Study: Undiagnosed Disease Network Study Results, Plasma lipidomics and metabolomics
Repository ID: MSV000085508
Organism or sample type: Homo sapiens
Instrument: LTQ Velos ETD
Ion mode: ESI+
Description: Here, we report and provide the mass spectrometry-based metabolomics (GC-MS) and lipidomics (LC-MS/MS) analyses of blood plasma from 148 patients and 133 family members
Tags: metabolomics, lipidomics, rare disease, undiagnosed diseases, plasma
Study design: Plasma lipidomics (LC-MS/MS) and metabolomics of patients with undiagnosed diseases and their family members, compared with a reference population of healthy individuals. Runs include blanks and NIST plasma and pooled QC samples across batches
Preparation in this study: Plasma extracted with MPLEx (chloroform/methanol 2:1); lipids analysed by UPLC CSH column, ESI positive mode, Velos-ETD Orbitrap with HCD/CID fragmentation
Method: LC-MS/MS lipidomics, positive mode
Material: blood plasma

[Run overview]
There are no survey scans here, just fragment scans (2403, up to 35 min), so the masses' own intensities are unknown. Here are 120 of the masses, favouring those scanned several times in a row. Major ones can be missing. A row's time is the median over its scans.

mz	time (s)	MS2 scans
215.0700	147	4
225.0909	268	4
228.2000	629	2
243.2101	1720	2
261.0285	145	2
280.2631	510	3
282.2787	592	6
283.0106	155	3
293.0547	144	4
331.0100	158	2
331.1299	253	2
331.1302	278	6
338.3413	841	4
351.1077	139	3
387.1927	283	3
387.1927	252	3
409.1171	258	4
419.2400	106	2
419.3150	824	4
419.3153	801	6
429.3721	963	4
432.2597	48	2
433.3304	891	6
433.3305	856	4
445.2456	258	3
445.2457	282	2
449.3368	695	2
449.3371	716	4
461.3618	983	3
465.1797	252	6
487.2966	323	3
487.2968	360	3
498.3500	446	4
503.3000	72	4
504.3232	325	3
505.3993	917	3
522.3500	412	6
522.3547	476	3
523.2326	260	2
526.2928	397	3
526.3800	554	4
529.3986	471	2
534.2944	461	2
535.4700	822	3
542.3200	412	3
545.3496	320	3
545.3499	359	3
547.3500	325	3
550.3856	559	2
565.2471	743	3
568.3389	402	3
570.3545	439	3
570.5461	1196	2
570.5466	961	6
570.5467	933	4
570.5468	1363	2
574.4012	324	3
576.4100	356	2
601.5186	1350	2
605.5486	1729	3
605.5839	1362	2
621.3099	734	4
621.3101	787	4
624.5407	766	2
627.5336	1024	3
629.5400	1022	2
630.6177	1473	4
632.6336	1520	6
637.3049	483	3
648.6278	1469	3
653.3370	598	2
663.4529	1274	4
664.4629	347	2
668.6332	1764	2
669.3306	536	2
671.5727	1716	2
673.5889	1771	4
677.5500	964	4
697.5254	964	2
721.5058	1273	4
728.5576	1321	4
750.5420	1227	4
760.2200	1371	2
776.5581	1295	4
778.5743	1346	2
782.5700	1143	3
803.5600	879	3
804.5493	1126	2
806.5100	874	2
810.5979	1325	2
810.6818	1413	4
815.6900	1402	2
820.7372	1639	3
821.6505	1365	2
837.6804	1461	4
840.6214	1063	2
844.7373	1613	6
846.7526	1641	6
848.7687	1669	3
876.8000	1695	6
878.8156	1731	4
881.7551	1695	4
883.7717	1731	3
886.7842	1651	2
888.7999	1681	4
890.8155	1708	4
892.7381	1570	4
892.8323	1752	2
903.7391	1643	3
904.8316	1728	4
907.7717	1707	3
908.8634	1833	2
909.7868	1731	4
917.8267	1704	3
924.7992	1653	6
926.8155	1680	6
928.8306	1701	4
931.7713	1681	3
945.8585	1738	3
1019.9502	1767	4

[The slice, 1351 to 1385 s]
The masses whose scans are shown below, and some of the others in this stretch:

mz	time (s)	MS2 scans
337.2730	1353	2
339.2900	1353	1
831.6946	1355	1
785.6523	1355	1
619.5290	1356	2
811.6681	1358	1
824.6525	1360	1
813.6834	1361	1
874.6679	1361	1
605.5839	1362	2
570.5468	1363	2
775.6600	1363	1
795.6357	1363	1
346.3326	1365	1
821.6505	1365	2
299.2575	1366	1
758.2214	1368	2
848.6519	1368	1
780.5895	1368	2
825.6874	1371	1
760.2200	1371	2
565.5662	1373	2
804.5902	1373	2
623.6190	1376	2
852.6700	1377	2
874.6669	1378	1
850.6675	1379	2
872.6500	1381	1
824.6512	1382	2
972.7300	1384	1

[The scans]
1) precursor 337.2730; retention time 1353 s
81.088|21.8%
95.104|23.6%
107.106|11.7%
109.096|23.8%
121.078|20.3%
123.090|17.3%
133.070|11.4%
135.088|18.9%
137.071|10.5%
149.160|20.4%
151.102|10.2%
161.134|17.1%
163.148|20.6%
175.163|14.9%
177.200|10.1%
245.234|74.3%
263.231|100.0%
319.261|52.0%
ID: Ion formula probably C21H37O3+.

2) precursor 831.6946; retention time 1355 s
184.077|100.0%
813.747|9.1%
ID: Probably SM 42:1;O3, C47H95N2O7P, as [M+H]+. This scan alone may not settle the call. Confidence 0.73.

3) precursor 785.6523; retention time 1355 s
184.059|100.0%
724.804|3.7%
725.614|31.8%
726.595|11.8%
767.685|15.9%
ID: Ion formula probably C45H90N2O6P+. This scan alone may not settle the call.

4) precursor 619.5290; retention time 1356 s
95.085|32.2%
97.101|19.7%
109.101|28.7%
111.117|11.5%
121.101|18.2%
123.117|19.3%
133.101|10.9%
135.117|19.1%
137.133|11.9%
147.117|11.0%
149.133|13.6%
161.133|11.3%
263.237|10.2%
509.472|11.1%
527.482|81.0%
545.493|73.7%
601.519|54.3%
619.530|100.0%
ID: C39H71O5+; most likely C39H70O5 as [M+H]+. No structure assigned. Confidence 0.85.
Peak assignments: m/z 95.085 C7H11+; m/z 97.101 C7H13+; m/z 109.101 C8H13+; m/z 111.117 C8H15+; m/z 121.101 C9H13+; m/z 123.117 C9H15+; m/z 133.101 C10H13+; m/z 135.117 C10H15+; m/z 137.133 C10H17+; m/z 147.117 C11H15+; m/z 149.133 C11H17+; m/z 161.133 C12H17+; m/z 263.237 C18H31O+; m/z 509.472 C36H61O+; m/z 527.482 C36H63O2+ (loss of C3H8O3); m/z 545.493 C36H65O3+ (loss of C3H6O2); m/z 601.519 C39H69O4+ (loss of H2O); m/z 619.530 C39H71O5+ (precursor)

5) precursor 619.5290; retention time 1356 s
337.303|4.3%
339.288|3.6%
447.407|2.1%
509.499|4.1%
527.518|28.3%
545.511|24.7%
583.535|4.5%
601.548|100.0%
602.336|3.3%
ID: Likely inorganic or metal-containing ion. Confidence 0.80.

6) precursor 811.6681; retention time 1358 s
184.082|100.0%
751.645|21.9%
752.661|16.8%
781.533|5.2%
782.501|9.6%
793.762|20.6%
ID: Ion formula probably C47H92N2O6P+. This scan alone may not settle the call.

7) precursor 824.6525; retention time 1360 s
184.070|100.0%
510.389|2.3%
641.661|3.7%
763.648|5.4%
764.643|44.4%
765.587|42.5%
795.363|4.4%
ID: Ion formula probably C48H91NO7P+.

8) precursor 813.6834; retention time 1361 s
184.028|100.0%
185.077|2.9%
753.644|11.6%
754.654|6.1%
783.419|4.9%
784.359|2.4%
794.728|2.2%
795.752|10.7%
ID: C47H94N2O6P+; most likely C47H93N2O6P as [M+H]+. No structure assigned. Confidence 0.70.
Peak assignments: m/z 184.028 C8H9O3P+•

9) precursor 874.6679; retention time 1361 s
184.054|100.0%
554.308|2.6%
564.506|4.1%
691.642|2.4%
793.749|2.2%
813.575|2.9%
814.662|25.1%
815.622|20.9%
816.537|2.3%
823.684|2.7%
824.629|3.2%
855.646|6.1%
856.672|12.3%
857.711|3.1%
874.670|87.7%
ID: Composition C52H93NO7P+; not identified further. This scan alone may not settle the call.

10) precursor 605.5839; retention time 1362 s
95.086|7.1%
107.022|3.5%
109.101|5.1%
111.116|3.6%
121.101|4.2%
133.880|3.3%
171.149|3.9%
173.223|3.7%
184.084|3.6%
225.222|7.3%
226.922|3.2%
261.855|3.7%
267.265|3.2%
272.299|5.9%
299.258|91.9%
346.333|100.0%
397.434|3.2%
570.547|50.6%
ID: Likely inorganic or metal-containing ion. This scan alone may not settle the call. Confidence 0.78.

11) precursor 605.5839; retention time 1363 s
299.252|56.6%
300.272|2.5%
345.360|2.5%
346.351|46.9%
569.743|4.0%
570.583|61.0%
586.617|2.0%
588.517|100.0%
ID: Likely inorganic or metal-containing ion. This scan alone may not settle the call. Confidence 0.78.

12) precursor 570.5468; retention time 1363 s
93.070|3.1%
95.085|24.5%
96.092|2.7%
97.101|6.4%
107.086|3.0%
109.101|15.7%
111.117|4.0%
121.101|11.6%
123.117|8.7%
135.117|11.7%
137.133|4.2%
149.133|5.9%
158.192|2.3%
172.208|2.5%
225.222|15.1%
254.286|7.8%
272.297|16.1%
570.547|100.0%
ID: Fragments with one fitting formula: 149.133 C11H17+, 137.133 C10H17+, 135.117 C10H15+, 123.117 C9H15+, 121.101 C9H13+, 111.117 C8H15+, 109.101 C8H13+, 107.086 C8H11+, 97.101 C7H13+, 95.085 C7H11+, 93.070 C7H9+. No confident formula. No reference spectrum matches.

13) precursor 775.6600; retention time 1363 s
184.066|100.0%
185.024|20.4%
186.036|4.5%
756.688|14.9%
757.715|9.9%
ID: Ion formula probably C44H90N2O6P+. The selected precursor is its M+2 isotope peak.

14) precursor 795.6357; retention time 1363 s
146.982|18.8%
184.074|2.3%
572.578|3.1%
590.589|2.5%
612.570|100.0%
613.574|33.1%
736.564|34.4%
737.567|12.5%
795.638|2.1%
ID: C44H89N2NaO6P+; most likely C44H89N2O6P as [M+Na]+. No structure assigned. Confidence 0.78. Likely class: Sphingolipids.
Peak assignments: m/z 146.982 C2H5NaO4P+; m/z 736.564 C41H80NNaO6P+ (loss of C3H9N); m/z 795.638 C44H89N2NaO6P+ (precursor)

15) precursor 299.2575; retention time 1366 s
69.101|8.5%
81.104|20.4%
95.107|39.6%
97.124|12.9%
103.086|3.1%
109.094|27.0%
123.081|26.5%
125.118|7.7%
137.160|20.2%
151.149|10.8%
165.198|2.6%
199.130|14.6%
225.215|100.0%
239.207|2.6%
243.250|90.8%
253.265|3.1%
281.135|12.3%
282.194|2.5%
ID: C18H35O3+; most likely C18H34O3 as [M+H]+. No structure assigned.

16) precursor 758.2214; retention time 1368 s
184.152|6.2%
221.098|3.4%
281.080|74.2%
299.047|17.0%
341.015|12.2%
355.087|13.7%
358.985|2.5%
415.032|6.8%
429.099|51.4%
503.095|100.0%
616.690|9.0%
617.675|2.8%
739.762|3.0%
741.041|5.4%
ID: Likely siloxane background ion. This scan alone may not settle the call. Confidence 0.93.

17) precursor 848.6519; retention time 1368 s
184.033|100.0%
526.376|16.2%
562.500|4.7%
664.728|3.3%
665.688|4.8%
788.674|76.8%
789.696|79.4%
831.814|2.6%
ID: Ion formula probably C50H91NO7P+. This scan alone may not settle the call.

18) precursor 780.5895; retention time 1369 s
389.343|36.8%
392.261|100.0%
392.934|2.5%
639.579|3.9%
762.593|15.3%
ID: Ion formula probably C45H83NO7P+. This scan alone may not settle the call.

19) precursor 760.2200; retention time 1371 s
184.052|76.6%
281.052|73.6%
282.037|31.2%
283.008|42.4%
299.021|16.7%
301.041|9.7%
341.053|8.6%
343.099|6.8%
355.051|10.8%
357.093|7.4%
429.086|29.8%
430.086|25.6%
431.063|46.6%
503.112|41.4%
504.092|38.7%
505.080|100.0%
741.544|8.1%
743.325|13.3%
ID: Likely siloxane background ion. This scan alone may not settle the call. Confidence 0.93.

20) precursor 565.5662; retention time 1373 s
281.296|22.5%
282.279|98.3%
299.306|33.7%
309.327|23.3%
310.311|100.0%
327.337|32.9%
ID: [M+H]+ of C36H72N2O2; probably N-[2-(hexadecanoylamino)ethyl]octadecanamide, CCCCCCCCCCCCCCCCCC(=O)NCCNC(=O)CCCCCCCCCCCCCCC or a near isomer. Confidence 0.73. Likely class: Fatty Acyls.
Peak assignments: m/z 281.296 C18H37N2+; m/z 282.279 C18H36NO+; m/z 299.306 C18H39N2O+; m/z 309.327 C20H41N2+; m/z 310.311 C20H40NO+; m/z 327.337 C20H43N2O+

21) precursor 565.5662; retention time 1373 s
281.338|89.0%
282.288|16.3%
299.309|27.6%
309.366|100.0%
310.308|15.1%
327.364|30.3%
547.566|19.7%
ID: Composition C36H73N2O2+; not identified further. This scan alone may not settle the call. Some main peaks are unassigned, so the spectrum may be mixed.

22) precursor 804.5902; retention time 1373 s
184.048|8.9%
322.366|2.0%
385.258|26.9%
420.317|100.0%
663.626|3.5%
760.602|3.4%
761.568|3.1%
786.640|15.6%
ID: Ion formula probably C47H83NO7P+.

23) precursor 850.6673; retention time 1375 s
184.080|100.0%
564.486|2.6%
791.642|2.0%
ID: Ion formula probably C50H93NO7P+. This scan alone may not settle the call.

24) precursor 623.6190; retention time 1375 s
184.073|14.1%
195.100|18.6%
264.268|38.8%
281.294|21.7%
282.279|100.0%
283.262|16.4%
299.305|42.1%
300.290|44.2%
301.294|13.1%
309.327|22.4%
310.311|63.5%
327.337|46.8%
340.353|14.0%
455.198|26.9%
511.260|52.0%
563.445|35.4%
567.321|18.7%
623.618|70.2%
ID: Likely inorganic or metal-containing ion. This scan alone may not settle the call. Confidence 0.78.

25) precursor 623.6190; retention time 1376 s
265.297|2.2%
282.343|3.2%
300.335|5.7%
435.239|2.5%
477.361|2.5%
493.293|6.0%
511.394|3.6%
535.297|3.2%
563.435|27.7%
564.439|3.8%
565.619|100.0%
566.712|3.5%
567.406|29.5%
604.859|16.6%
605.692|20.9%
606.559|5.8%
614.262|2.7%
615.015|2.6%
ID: Likely inorganic or metal-containing ion. This scan alone may not settle the call. Confidence 0.78.

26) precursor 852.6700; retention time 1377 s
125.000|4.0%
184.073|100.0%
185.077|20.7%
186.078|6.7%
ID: A weak lead: PC O-42:5, C50H92NO7P, [M+H]+. The selected precursor is its M+2 isotope peak. Confidence 0.66.

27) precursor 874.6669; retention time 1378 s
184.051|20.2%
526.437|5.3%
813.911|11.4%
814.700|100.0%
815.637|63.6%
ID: Ion formula probably C52H93NO7P+. This scan alone may not settle the call.

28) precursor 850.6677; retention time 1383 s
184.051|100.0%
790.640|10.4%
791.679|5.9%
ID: Ion formula probably C50H93NO7P+. Confidence 0.87. Likely class: Glycerophospholipids. This scan alone may not settle the call.
Peak assignments: m/z 184.051 C12H8O2+•

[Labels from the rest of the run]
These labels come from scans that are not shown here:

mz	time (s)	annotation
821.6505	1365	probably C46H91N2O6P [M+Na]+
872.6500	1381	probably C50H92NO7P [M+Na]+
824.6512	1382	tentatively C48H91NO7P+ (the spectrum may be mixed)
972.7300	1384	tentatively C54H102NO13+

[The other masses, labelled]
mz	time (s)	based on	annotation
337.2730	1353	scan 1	tentatively C21H37O3+
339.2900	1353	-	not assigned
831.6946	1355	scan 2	likely SM 42:1;O3, C47H95N2O7P [M+H]+
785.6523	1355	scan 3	tentatively C45H90N2O6P+
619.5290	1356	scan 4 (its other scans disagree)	probably C39H70O5 [M+H]+
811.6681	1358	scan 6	tentatively C47H92N2O6P+
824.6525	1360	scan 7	tentatively C48H91NO7P+
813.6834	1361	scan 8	probably C47H93N2O6P [M+H]+
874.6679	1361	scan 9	probably C52H93NO7P+
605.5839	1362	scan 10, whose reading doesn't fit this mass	not assigned
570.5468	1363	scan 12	not assigned
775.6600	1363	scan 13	perhaps an isotope peak of C44H90N2O6P+
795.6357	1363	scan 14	probably C44H89N2O6P [M+Na]+
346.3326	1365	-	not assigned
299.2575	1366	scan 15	probably C18H34O3 [M+H]+
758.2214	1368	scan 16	probably a siloxane background ion
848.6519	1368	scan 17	tentatively C50H91NO7P+
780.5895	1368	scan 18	tentatively C45H83NO7P+
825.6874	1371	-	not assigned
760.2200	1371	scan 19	probably a siloxane background ion
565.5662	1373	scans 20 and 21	likely N-[2-(hexadecanoylamino)ethyl]octadecanamide or an isomer, C36H72N2O2 [M+H]+, usually a lab contaminant
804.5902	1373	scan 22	tentatively C47H83NO7P+
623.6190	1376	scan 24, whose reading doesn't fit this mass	not assigned
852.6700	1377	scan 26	perhaps an isotope peak of C50H93NO7P+
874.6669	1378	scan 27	tentatively C52H93NO7P+
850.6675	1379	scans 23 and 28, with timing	probably [M+H]+ of the molecule that gives 872.6500 (C50H92NO7P)

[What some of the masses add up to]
- At 1381 s, 2 masses probably come from one molecule, C50H92NO7P: 872.6500 [M+Na]+ and 850.6675 [M+H]+.